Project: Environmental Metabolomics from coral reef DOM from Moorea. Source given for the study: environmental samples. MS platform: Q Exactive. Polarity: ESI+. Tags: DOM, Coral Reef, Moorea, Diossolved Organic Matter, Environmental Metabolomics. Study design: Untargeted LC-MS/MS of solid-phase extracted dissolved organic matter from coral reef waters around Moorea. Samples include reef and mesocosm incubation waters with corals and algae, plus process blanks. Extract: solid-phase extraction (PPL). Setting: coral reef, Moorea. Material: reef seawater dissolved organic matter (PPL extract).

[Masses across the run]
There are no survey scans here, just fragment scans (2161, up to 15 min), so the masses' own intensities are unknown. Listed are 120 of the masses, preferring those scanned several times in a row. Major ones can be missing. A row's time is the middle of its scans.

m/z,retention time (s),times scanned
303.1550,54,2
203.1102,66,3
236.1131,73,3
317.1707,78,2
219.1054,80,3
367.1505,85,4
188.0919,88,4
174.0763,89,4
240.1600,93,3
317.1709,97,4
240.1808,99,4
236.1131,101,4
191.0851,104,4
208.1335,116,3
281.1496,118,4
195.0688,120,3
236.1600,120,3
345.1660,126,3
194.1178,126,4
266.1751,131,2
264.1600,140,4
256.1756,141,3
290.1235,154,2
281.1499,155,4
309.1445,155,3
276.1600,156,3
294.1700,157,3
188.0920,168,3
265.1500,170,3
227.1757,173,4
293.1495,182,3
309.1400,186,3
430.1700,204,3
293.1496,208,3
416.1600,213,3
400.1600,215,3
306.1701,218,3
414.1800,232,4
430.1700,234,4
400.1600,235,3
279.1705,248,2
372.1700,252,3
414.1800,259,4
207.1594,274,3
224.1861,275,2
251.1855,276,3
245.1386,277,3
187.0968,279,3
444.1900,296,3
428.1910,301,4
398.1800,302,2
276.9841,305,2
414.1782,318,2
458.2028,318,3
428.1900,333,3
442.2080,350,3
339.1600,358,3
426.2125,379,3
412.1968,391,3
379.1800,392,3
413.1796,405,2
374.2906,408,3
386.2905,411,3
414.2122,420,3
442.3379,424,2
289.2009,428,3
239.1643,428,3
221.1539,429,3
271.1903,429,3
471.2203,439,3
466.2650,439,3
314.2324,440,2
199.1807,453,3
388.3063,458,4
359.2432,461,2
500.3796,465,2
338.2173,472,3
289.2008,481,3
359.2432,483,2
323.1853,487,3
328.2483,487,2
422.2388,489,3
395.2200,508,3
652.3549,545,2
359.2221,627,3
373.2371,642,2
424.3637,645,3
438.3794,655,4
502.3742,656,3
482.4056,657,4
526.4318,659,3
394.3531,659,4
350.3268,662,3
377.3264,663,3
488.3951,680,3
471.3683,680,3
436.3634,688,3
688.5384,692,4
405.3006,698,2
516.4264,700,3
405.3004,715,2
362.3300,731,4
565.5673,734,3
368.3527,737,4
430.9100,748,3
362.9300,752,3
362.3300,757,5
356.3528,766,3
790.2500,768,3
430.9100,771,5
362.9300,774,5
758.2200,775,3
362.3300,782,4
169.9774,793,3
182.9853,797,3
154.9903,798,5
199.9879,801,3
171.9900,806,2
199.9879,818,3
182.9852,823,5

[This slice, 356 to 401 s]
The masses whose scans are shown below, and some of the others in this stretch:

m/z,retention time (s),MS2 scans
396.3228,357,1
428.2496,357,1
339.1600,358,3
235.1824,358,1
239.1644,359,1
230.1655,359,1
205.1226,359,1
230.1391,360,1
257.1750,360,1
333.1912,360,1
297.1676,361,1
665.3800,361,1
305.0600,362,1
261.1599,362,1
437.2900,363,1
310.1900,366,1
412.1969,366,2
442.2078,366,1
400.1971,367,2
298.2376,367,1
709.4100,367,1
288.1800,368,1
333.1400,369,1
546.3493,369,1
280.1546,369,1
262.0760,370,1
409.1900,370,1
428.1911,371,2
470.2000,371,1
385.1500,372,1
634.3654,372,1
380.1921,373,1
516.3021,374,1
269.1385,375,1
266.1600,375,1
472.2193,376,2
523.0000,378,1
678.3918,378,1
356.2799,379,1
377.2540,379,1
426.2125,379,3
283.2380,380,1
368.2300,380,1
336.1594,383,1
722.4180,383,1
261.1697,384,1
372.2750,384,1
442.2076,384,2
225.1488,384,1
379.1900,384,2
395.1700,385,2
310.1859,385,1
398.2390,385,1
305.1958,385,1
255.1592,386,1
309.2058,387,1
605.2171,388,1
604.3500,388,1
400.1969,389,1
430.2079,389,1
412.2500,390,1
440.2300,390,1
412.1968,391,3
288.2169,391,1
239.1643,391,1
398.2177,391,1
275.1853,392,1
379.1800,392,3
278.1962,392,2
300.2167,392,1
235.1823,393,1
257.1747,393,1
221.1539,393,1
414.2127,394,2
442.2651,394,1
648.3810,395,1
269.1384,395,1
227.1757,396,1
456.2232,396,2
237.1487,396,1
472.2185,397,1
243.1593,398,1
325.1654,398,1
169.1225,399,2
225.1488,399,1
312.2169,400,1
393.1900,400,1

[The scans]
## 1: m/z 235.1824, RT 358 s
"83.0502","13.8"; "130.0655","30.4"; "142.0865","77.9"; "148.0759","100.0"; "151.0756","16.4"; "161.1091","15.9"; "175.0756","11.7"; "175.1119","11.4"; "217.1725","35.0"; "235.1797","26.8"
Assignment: Best ion formula, uncertain: C12H28O2P+. A better scan would help confirm this. Some main peaks are unassigned, so the spectrum may be mixed.

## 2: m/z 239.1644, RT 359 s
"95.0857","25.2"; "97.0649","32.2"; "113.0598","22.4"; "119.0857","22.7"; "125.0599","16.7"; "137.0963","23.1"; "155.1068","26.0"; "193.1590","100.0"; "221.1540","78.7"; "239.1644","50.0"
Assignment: Composition C14H23O3+; not identified further.
Peak formulas, by exact mass:
  239.1644: C14H23O3+ precursor
  221.1540: C14H21O2+ (loss of H2O)
  193.1590: C13H21O+ (loss of CH2O2)
  155.1068: C9H15O2+ (loss of C5H8O)
  137.0963: C9H13O+ (loss of C5H10O2)
  125.0599: C7H9O2+ (loss of C7H14O)
  119.0857: C9H11+ (loss of C5H12O3)
  113.0598: C6H9O2+ (loss of C8H14O)
  97.0649: C6H9O+ (loss of C8H14O2)
  95.0857: C7H11+ (loss of C7H12O3)

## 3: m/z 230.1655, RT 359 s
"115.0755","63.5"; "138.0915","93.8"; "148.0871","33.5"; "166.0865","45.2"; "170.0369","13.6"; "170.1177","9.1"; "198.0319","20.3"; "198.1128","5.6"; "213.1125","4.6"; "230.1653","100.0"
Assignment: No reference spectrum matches. No formula scored well. Small ions: 148.0871 C8H10N3+.

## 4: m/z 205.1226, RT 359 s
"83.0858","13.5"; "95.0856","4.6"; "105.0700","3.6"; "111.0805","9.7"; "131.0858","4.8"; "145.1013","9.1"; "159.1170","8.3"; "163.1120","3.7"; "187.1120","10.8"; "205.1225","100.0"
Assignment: Composition C13H17O2+; not identified further.
Peak formulas, by exact mass:
  205.1225: C13H17O2+ precursor
  187.1120: C13H15O+ (loss of H2O)
  163.1120: C11H15O+ (loss of C2H2O)
  159.1170: C12H15+ (loss of CH2O2)
  145.1013: C11H13+ (loss of C2H4O2)
  131.0858: C10H11+ (loss of C3H6O2)
  111.0805: C7H11O+ (loss of C6H6O)
  105.0700: C8H9+ (loss of C5H8O2)
  95.0856: C7H11+ (loss of C6H6O2)
  83.0858: C6H11+ (loss of C7H6O2)

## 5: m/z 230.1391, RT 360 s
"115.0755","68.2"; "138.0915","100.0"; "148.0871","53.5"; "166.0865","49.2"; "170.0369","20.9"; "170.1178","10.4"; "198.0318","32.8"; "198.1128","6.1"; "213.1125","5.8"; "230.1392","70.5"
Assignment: Composition C11H20NO4+; not identified further.
Peak formulas, by exact mass:
  230.1392: C11H20NO4+ precursor
  213.1125: C11H17O4+ (loss of NH3)
  198.1128: C10H16NO3+ (loss of CH4O)
  170.1178: C9H16NO2+ (loss of C2H4O2)
  166.0865: C9H12NO2+
  138.0915: C8H12NO+ (loss of C3H8O3)
  115.0755: C6H11O2+ (loss of C5H9NO2)

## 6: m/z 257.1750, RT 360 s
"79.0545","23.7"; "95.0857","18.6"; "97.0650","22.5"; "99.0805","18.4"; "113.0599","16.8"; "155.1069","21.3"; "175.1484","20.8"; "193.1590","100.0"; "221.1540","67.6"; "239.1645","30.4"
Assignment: Composition C14H25O4+; not identified further.
Peak formulas, by exact mass:
  239.1645: C14H23O3+ (loss of H2O)
  221.1540: C14H21O2+ (loss of 2 H2O)
  193.1590: C13H21O+ (loss of CH2O2 + H2O)
  175.1484: C13H19+
  155.1069: C9H15O2+ (loss of C5H10O2)
  113.0599: C6H9O2+ (loss of C8H16O2)
  99.0805: C6H11O+ (loss of C8H14O3)
  97.0650: C6H9O+ (loss of C8H16O3)
  95.0857: C7H11+ (loss of C7H14O4)
  79.0545: C6H7+ (loss of C8H18O4)

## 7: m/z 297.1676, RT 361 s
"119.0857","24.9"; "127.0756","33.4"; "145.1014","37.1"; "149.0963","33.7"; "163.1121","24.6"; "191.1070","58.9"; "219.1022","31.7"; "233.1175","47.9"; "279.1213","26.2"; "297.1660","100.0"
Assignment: Ion C14H26NaO5+, likely [M+Na]+ of C14H26O5; structure open. This ion alone may not settle the call.
Peak formulas, by exact mass:
  297.1660: C14H26NaO5+ precursor
  191.1070: C12H15O2+
  163.1121: C11H15O+
  149.0963: C10H13O+
  145.1014: C11H13+
  127.0756: C7H11O2+ (loss of C7H15NaO3)
  119.0857: C9H11+

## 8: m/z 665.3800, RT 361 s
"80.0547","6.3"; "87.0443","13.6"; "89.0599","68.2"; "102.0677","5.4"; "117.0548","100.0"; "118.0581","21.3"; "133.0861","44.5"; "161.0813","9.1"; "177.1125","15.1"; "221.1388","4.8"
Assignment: Best ion formula, uncertain: C28H58NO16+. The selected precursor is its M+1 isotope peak.

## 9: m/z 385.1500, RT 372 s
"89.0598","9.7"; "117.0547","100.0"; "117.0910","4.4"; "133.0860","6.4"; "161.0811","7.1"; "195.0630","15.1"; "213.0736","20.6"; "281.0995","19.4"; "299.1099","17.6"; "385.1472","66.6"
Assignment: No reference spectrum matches. No formula scored well. Small ions: 161.0811 C7H13O4+, 133.0860 C6H13O3+, 117.0547 C5H9O3+, 89.0598 C4H9O2+.

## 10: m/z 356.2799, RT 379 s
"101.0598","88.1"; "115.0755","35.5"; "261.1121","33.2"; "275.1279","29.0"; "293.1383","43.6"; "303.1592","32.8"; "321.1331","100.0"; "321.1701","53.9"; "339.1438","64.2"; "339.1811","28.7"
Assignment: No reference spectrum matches. No formula scored well. Small ions: 115.0755 C6H11O2+, 101.0598 C5H9O2+.

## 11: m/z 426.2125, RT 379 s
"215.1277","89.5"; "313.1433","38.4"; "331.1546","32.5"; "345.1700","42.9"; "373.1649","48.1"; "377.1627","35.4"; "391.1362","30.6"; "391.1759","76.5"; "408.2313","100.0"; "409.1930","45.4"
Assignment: Ion C21H32NO8+, likely [M+NH4]+ of C21H28O8; structure open.
Peak formulas, by exact mass:
  391.1759: C21H27O7+ (loss of H2O + NH3)
  373.1649: C21H25O6+ (loss of 2 H2O + NH3)
  345.1700: C20H25O5+
  331.1546: C19H23O5+
  313.1433: C19H21O4+
  215.1277: C11H19O4+

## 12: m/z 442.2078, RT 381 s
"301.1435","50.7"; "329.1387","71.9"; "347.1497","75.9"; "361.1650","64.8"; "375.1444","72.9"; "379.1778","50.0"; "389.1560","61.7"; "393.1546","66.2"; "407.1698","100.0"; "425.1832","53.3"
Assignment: Composition C21H32NO9+; not identified further.
Peak formulas, by exact mass:
  407.1698: C21H27O8+ (loss of H2O + NH3)
  393.1546: C20H25O8+
  375.1444: C20H23O7+
  361.1650: C20H25O6+
  347.1497: C19H23O6+
  329.1387: C19H21O5+
  301.1435: C18H21O4+

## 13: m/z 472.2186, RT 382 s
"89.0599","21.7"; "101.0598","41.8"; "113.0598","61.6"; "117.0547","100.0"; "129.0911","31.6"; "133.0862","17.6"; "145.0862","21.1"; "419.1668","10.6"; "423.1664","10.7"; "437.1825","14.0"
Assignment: Ion C22H34NO10+, likely [M+NH4]+ of C22H30O10; structure open.
Peak formulas, by exact mass:
  423.1664: C21H27O9+
  145.0862: C7H13O3+
  133.0862: C6H13O3+
  129.0911: C7H13O2+
  117.0547: C5H9O3+
  113.0598: C6H9O2+
  101.0598: C5H9O2+
  89.0599: C4H9O2+

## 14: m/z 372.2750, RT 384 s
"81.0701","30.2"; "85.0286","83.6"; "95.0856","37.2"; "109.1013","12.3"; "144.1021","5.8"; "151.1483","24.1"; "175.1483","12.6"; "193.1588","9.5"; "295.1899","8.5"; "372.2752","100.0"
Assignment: [M+H]+ of CAR 13:1;O, C20H37NO5 (rule-based lipid annotation).
Peak formulas, by exact mass:
  372.2752: C20H38NO5+ precursor
  295.1899: C17H27O4+
  193.1588: C13H21O+ (loss of C7H17NO4)
  175.1483: C13H19+
  151.1483: C11H19+
  144.1021: C7H14NO2+
  109.1013: C8H13+
  95.0856: C7H11+
  85.0286: C4H5O2+
  81.0701: C6H9+

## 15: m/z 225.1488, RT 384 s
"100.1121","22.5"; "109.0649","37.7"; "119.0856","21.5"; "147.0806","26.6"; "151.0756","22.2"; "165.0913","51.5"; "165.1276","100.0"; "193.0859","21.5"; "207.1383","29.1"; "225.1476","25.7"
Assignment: Composition C13H21O3+; not identified further.
Peak formulas, by exact mass:
  225.1476: C13H21O3+ precursor
  207.1383: C13H19O2+ (loss of H2O)
  165.1276: C11H17O+ (loss of C2H4O2)
  165.0913: C10H13O2+ (loss of C3H8O)
  151.0756: C9H11O2+ (loss of C4H10O)
  147.0806: C10H11O+
  119.0856: C9H11+ (loss of C4H10O3)
  109.0649: C7H9O+ (loss of C6H12O2)

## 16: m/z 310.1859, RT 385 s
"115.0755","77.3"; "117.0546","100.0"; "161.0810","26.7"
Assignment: Ion C13H28NO7+, likely [M+NH4]+ of C13H24O7; structure open.
Peak formulas, by exact mass:
  161.0810: C7H13O4+ (loss of C6H15NO3)
  117.0546: C5H9O3+ (loss of C8H19NO4)
  115.0755: C6H11O2+ (loss of C7H17NO5)

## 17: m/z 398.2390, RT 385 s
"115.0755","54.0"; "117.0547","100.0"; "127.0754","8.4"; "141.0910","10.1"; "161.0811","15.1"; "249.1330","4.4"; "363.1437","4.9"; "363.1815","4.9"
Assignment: Ion C17H36NO9+, likely [M+NH4]+ of C17H32O9; structure open. Class: Carboxylic acids and derivatives.
Possible structures for C17H32O9 [M+NH4]+ (probability):
  C=COCCOCCOCCOCCOCCOCCOCC(=O)OC 44%
  C=COCCOCCOCCOCCOCCOCCOCCC(=O)O 5%
  CCCC(=O)OCCOCCOCCOCCOCCOCC(=O)OC 3%
  something else 48%
Peak formulas, by exact mass:
  249.1330: C11H21O6+ (loss of C6H15NO3)
  161.0811: C7H13O4+
  141.0910: C8H13O2+
  127.0754: C7H11O2+
  117.0547: C5H9O3+
  115.0755: C6H11O2+

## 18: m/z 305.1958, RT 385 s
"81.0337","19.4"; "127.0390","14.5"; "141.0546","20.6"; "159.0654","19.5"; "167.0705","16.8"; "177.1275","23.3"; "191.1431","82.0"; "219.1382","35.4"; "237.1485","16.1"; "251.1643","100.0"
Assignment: Ion C15H29O6+, likely [M+H]+ of C15H28O6; structure open.
Peak formulas, by exact mass:
  251.1643: C15H23O3+ (loss of 3 H2O)
  237.1485: C14H21O3+
  219.1382: C14H19O2+
  191.1431: C13H19O+
  177.1275: C12H17O+
  167.0705: C9H11O3+
  159.0654: C7H11O4+ (loss of C8H18O2)
  141.0546: C7H9O3+
  127.0390: C6H7O3+
  81.0337: C5H5O+

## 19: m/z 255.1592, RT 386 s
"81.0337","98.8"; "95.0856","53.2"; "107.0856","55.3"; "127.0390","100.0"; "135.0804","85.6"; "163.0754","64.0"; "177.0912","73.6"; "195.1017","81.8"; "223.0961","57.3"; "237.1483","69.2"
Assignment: Composition C14H23O4+; not identified further.
Peak formulas, by exact mass:
  237.1483: C14H21O3+ (loss of H2O)
  195.1017: C11H15O3+ (loss of C3H8O)
  177.0912: C11H13O2+
  135.0804: C9H11O+ (loss of C5H12O3)
  127.0390: C6H7O3+ (loss of C8H16O)
  107.0856: C8H11+ (loss of C6H12O4)
  95.0856: C7H11+ (loss of C7H12O4)
  81.0337: C5H5O+ (loss of C9H18O3)

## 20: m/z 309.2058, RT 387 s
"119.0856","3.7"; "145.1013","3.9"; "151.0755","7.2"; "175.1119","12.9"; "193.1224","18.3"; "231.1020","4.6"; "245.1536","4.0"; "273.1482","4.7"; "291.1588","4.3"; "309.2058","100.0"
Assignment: Composition C18H29O4+; not identified further.
Peak formulas, by exact mass:
  309.2058: C18H29O4+ precursor
  245.1536: C16H21O2+
  193.1224: C12H17O2+ (loss of C6H12O2)
  175.1119: C12H15O+ (loss of C6H14O3)
  151.0755: C9H11O2+ (loss of C9H18O2)
  145.1013: C11H13+ (loss of C7H16O4)
  119.0856: C9H11+ (loss of C9H18O4)

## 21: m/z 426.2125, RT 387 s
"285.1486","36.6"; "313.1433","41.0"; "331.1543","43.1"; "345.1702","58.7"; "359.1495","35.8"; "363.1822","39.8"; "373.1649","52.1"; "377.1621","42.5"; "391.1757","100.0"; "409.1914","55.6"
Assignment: Composition C21H32NO8+; not identified further.
Peak formulas, by exact mass:
  391.1757: C21H27O7+ (loss of H2O + NH3)
  373.1649: C21H25O6+ (loss of 2 H2O + NH3)
  359.1495: C20H23O6+
  345.1702: C20H25O5+
  331.1543: C19H23O5+
  313.1433: C19H21O4+
  285.1486: C18H21O3+

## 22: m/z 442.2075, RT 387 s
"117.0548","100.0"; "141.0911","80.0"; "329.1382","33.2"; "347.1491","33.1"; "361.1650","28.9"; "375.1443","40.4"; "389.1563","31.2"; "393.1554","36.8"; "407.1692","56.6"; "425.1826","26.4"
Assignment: Ion C21H32NO9+, likely [M+NH4]+ of C21H28O9; structure open.
Peak formulas, by exact mass:
  407.1692: C21H27O8+ (loss of H2O + NH3)
  393.1554: C20H25O8+
  375.1443: C20H23O7+
  361.1650: C20H25O6+
  347.1491: C19H23O6+
  329.1382: C19H21O5+
  141.0911: C8H13O2+
  117.0548: C5H9O3+

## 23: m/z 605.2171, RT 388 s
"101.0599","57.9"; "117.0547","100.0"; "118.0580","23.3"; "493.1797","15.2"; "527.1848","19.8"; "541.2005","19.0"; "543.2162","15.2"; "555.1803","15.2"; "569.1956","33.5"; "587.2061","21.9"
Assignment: Best formula C37H32O8 as [M+H]+; not identified further.
Peak formulas, by exact mass:
  587.2061: C37H31O7+ (loss of H2O)
  569.1956: C37H29O6+ (loss of 2 H2O)
  555.1803: C36H27O6+
  543.2162: C36H31O5+ (loss of CH2O3)
  541.2005: C36H29O5+ (loss of CH2O2 + H2O)
  527.1848: C35H27O5+ (loss of C2H6O3)
  493.1797: C35H25O3+
  117.0547: C5H9O3+
  101.0599: C5H9O2+

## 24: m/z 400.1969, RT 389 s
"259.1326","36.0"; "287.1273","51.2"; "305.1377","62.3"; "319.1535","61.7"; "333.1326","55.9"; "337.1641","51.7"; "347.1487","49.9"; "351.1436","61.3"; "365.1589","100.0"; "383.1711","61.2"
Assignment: Ion C19H30NO8+, likely [M+NH4]+ of C19H26O8; structure open.
Peak formulas, by exact mass:
  383.1711: C19H27O8+ (loss of NH3)
  365.1589: C19H25O7+ (loss of H2O + NH3)
  351.1436: C18H23O7+
  347.1487: C19H23O6+ (loss of 2 H2O + NH3)
  337.1641: C18H25O6+ (loss of CH5NO2)
  333.1326: C18H21O6+
  319.1535: C18H23O5+
  305.1377: C17H21O5+
  287.1273: C17H19O4+
  259.1326: C16H19O3+

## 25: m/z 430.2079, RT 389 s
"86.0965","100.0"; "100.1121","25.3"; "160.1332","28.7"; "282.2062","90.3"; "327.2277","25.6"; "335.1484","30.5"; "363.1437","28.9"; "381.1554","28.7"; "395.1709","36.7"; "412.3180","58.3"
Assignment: Best ion formula, uncertain: C20H32NO9+.
Peak formulas, by exact mass:
  395.1709: C20H27O8+ (loss of H2O + NH3)
  381.1554: C19H25O8+
  363.1437: C19H23O7+
  335.1484: C18H23O6+
  282.2062: C16H28NO3+ (loss of C4H4O6)
  160.1332: C8H18NO2+
  100.1121: C6H14N+
  86.0965: C5H12N+

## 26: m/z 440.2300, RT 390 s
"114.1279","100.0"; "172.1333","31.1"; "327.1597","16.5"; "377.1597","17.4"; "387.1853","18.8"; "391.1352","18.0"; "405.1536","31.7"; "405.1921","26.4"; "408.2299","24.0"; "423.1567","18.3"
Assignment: Composition C22H34NO8+; not identified further.
Peak formulas, by exact mass:
  405.1921: C22H29O7+ (loss of H2O + NH3)
  377.1597: C20H25O7+
  327.1597: C20H23O4+
  172.1333: C9H18NO2+

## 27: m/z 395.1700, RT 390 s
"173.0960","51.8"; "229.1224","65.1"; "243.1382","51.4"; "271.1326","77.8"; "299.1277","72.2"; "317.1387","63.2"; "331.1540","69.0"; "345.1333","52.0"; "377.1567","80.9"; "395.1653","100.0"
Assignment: Ion C20H27O8+, likely [M+H]+ of C20H26O8; structure open.
Peak formulas, by exact mass:
  345.1333: C19H21O6+
  331.1540: C19H23O5+ (loss of CH2O2 + H2O)
  317.1387: C18H21O5+ (loss of C2H6O3)
  299.1277: C18H19O4+
  271.1326: C17H19O3+ (loss of C3H8O5)
  243.1382: C16H19O2+ (loss of C4H8O6)
  229.1224: C15H17O2+ (loss of C5H10O6)
  173.0960: C12H13O+

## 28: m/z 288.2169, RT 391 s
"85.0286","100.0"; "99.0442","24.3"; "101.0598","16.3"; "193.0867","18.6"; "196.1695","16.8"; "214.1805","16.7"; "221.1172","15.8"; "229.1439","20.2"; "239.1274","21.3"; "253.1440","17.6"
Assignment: Best ion formula, uncertain: C15H30NO4+.
Peak formulas, by exact mass:
  229.1439: C12H21O4+ (loss of C3H9N)
  214.1805: C12H24NO2+ (loss of C3H6O2)
  196.1695: C12H22NO+ (loss of C3H8O3)
  101.0598: C5H9O2+ (loss of C10H21NO2)
  99.0442: C5H7O2+ (loss of C10H23NO2)
  85.0286: C4H5O2+

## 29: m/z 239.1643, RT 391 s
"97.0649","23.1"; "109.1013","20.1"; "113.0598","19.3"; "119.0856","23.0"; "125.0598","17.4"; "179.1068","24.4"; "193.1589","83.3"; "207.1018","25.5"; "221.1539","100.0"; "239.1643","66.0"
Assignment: Composition C14H23O3+; not identified further.
Peak formulas, by exact mass:
  239.1643: C14H23O3+ precursor
  221.1539: C14H21O2+ (loss of H2O)
  193.1589: C13H21O+ (loss of CH2O2)
  179.1068: C11H15O2+ (loss of C3H8O)
  125.0598: C7H9O2+ (loss of C7H14O)
  119.0856: C9H11+ (loss of C5H12O3)
  113.0598: C6H9O2+ (loss of C8H14O)
  109.1013: C8H13+ (loss of C6H10O3)
  97.0649: C6H9O+ (loss of C8H14O2)

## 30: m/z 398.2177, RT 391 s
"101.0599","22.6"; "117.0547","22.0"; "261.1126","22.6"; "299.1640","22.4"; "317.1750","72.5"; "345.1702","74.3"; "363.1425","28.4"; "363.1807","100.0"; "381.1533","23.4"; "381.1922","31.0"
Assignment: Ion C20H32NO7+, likely [M+NH4]+ of C20H28O7; structure open.
Peak formulas, by exact mass:
  381.1922: C20H29O7+ (loss of NH3)
  363.1807: C20H27O6+ (loss of H2O + NH3)
  345.1702: C20H25O5+ (loss of 2 H2O + NH3)
  317.1750: C19H25O4+
  299.1640: C19H23O3+
  117.0547: C5H9O3+
  101.0599: C5H9O2+

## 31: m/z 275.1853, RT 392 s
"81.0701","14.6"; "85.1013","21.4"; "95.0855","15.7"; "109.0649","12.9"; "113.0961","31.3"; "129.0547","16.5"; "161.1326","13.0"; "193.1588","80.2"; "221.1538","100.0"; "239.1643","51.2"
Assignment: Ion C14H27O5+, likely [M+H]+ of C14H26O5; structure open.
Peak formulas, by exact mass:
  239.1643: C14H23O3+ (loss of 2 H2O)
  221.1538: C14H21O2+ (loss of 3 H2O)
  193.1588: C13H21O+
  161.1326: C12H17+
  129.0547: C6H9O3+ (loss of C8H18O2)
  113.0961: C7H13O+ (loss of C7H14O4)
  109.0649: C7H9O+
  95.0855: C7H11+ (loss of C7H16O5)
  85.1013: C6H13+ (loss of C8H14O5)
  81.0701: C6H9+ (loss of C8H18O5)

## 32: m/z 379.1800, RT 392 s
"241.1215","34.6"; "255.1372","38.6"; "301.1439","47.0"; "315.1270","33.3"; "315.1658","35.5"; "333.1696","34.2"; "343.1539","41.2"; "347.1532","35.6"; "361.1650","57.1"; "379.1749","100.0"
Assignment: Probably not a sample metabolite as such: calcium adduct ion, CaC16H34NO4Cl+.

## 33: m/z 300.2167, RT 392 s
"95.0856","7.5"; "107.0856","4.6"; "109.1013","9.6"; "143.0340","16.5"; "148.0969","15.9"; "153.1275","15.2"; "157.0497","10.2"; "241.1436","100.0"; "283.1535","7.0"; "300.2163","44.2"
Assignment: Ion C16H30NO4+, likely [M]+ of C16H30NO4; structure open.
Peak formulas, by exact mass:
  300.2163: C16H30NO4+ precursor
  241.1436: C13H21O4+ (loss of C3H9N)
  157.0497: C7H9O4+ (loss of C9H21N)
  153.1275: C10H17O+ (loss of C6H13NO3)
  148.0969: C6H14NO3+ (loss of C10H16O)
  143.0340: C6H7O4+ (loss of C10H23N)
  109.1013: C8H13+ (loss of C8H17NO4)
  107.0856: C8H11+ (loss of C8H19NO4)
  95.0856: C7H11+

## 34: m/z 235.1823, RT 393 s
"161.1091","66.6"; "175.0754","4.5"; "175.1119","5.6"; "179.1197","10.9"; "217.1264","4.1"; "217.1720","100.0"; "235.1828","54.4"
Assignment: Ion C12H28O2P+, likely [M+H]+ of C12H27O2P; structure open.
Peak formulas, by exact mass:
  235.1828: C12H28O2P+ precursor
  179.1197: C8H20O2P+ (loss of C4H8)

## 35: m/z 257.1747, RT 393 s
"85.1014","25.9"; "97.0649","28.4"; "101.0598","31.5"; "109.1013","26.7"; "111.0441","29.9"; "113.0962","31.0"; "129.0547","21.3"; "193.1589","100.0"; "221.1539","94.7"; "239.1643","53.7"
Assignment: Comes out with scan 31, and together they fit one molecule, C14H26O5, as [M+H]+ there and [M+H-H2O]+ here. That would make the ion C14H25O4+.
Peak formulas, by exact mass:
  239.1643: C14H23O3+ (loss of H2O)
  221.1539: C14H21O2+ (loss of 2 H2O)
  193.1589: C13H21O+ (loss of CH2O2 + H2O)
  129.0547: C6H9O3+ (loss of C8H16O)
  113.0962: C7H13O+ (loss of C7H12O3)
  111.0441: C6H7O2+ (loss of C8H18O2)
  109.1013: C8H13+ (loss of C6H12O4)
  101.0598: C5H9O2+ (loss of C9H16O2)
  97.0649: C6H9O+ (loss of C8H16O3)
  85.1014: C6H13+ (loss of C8H12O4)

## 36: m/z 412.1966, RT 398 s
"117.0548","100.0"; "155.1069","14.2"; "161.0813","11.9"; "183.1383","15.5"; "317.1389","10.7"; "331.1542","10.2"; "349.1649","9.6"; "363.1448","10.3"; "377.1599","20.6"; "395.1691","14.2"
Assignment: Ion C20H30NO8+, likely [M+NH4]+ of C20H26O8; structure open.
Peak formulas, by exact mass:
  377.1599: C20H25O7+ (loss of H2O + NH3)
  363.1448: C19H23O7+
  349.1649: C19H25O6+ (loss of CH5NO2)
  331.1542: C19H23O5+
  317.1389: C18H21O5+
  183.1383: C11H19O2+
  161.0813: C7H13O4+
  155.1069: C9H15O2+
  117.0548: C5H9O3+

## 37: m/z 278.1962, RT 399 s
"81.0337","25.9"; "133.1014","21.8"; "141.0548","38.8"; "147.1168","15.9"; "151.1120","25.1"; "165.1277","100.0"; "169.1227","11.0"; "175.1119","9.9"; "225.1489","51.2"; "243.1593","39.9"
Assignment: Ion C13H28NO5+, likely [M+NH4]+ of C13H24O5; structure open.
Peak formulas, by exact mass:
  243.1593: C13H23O4+ (loss of H2O + NH3)
  225.1489: C13H21O3+ (loss of 2 H2O + NH3)
  175.1119: C12H15O+
  169.1227: C10H17O2+
  165.1277: C11H17O+
  151.1120: C10H15O+
  147.1168: C11H15+
  141.0548: C7H9O3+
  133.1014: C10H13+
  81.0337: C5H5O+

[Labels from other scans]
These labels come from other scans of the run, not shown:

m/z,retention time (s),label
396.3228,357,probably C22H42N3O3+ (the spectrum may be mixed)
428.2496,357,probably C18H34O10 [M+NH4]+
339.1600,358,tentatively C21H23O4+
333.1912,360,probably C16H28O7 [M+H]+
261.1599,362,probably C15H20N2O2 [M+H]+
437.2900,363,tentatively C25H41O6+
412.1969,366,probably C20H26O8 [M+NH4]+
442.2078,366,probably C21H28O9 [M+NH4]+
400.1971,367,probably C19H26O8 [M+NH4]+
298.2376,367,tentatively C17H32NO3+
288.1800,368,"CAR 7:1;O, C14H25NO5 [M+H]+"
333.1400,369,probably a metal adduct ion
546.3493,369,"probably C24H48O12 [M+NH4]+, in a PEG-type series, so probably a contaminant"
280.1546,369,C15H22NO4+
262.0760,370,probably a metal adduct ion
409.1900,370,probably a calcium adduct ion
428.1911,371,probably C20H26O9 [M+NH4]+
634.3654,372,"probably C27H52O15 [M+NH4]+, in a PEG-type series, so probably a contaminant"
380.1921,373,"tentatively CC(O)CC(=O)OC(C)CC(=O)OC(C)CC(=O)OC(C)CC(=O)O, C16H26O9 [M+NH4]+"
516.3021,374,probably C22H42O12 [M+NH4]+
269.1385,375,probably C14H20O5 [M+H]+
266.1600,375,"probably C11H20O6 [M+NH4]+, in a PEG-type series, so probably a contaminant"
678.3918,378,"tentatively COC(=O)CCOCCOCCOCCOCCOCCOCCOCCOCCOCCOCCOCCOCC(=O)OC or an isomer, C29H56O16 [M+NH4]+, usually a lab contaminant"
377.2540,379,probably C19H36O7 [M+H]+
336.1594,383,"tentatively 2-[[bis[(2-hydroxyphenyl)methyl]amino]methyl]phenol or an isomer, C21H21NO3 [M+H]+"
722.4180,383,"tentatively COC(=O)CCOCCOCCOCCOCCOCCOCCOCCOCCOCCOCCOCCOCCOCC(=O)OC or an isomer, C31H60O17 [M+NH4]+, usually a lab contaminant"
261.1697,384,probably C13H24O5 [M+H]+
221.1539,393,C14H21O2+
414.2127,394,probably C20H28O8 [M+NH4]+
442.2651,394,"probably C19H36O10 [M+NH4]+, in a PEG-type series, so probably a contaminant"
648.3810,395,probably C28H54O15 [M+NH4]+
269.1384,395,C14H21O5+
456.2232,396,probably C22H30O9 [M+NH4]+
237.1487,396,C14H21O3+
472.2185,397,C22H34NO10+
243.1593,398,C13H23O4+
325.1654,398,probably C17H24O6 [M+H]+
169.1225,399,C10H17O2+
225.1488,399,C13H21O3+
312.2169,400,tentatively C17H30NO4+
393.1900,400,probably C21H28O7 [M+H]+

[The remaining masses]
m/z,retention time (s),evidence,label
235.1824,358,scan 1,tentatively C12H28O2P+ (the spectrum may be mixed)
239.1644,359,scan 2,C14H23O3+
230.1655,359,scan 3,unassigned
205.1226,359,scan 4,C13H17O2+
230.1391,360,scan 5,C11H20NO4+
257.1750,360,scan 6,C14H25O4+
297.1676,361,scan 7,probably C14H26O5 [M+Na]+
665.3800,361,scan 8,perhaps an isotope peak of C28H58NO16+
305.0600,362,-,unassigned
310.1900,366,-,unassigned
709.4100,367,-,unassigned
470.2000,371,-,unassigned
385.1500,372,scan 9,unassigned
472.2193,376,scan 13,probably C22H30O10 [M+NH4]+
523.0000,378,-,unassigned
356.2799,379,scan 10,unassigned
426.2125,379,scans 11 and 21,probably C21H28O8 [M+NH4]+
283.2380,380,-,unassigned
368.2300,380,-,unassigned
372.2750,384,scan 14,"CAR 13:1;O, C20H37NO5 [M+H]+"
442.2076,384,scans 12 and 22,probably C21H28O9 [M+NH4]+
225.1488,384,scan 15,C13H21O3+
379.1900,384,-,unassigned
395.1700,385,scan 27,probably C20H26O8 [M+H]+
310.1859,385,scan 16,"probably C13H24O7 [M+NH4]+, in a PEG-type series, so probably a contaminant"
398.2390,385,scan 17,"probably C17H32O9 [M+NH4]+, in a PEG-type series, so probably a contaminant"
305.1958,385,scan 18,probably C15H28O6 [M+H]+
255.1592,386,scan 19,C14H23O4+
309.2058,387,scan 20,C18H29O4+
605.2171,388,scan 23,probably C37H32O8 [M+H]+
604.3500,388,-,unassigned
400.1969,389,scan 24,probably C19H26O8 [M+NH4]+
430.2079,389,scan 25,tentatively C20H32NO9+
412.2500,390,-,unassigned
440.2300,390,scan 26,C22H34NO8+
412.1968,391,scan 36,probably C20H26O8 [M+NH4]+
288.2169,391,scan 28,tentatively C15H30NO4+
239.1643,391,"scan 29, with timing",probably [M+H-2H2O]+ of the molecule that gives 275.1853 (C14H26O5)
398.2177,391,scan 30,probably C20H28O7 [M+NH4]+
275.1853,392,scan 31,probably C14H26O5 [M+H]+
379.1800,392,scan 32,probably a calcium adduct ion
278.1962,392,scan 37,probably C13H24O5 [M+NH4]+
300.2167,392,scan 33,probably C16H30NO4 [M]+
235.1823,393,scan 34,probably C12H27O2P [M+H]+
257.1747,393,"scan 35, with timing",probably [M+H-H2O]+ of the molecule that gives 275.1853 (C14H26O5)
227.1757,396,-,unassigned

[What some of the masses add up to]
- At 392 s, 3 masses probably come from one molecule, C14H26O5: 275.1853 [M+H]+, 257.1747 [M+H-H2O]+ and 239.1643 [M+H-2H2O]+.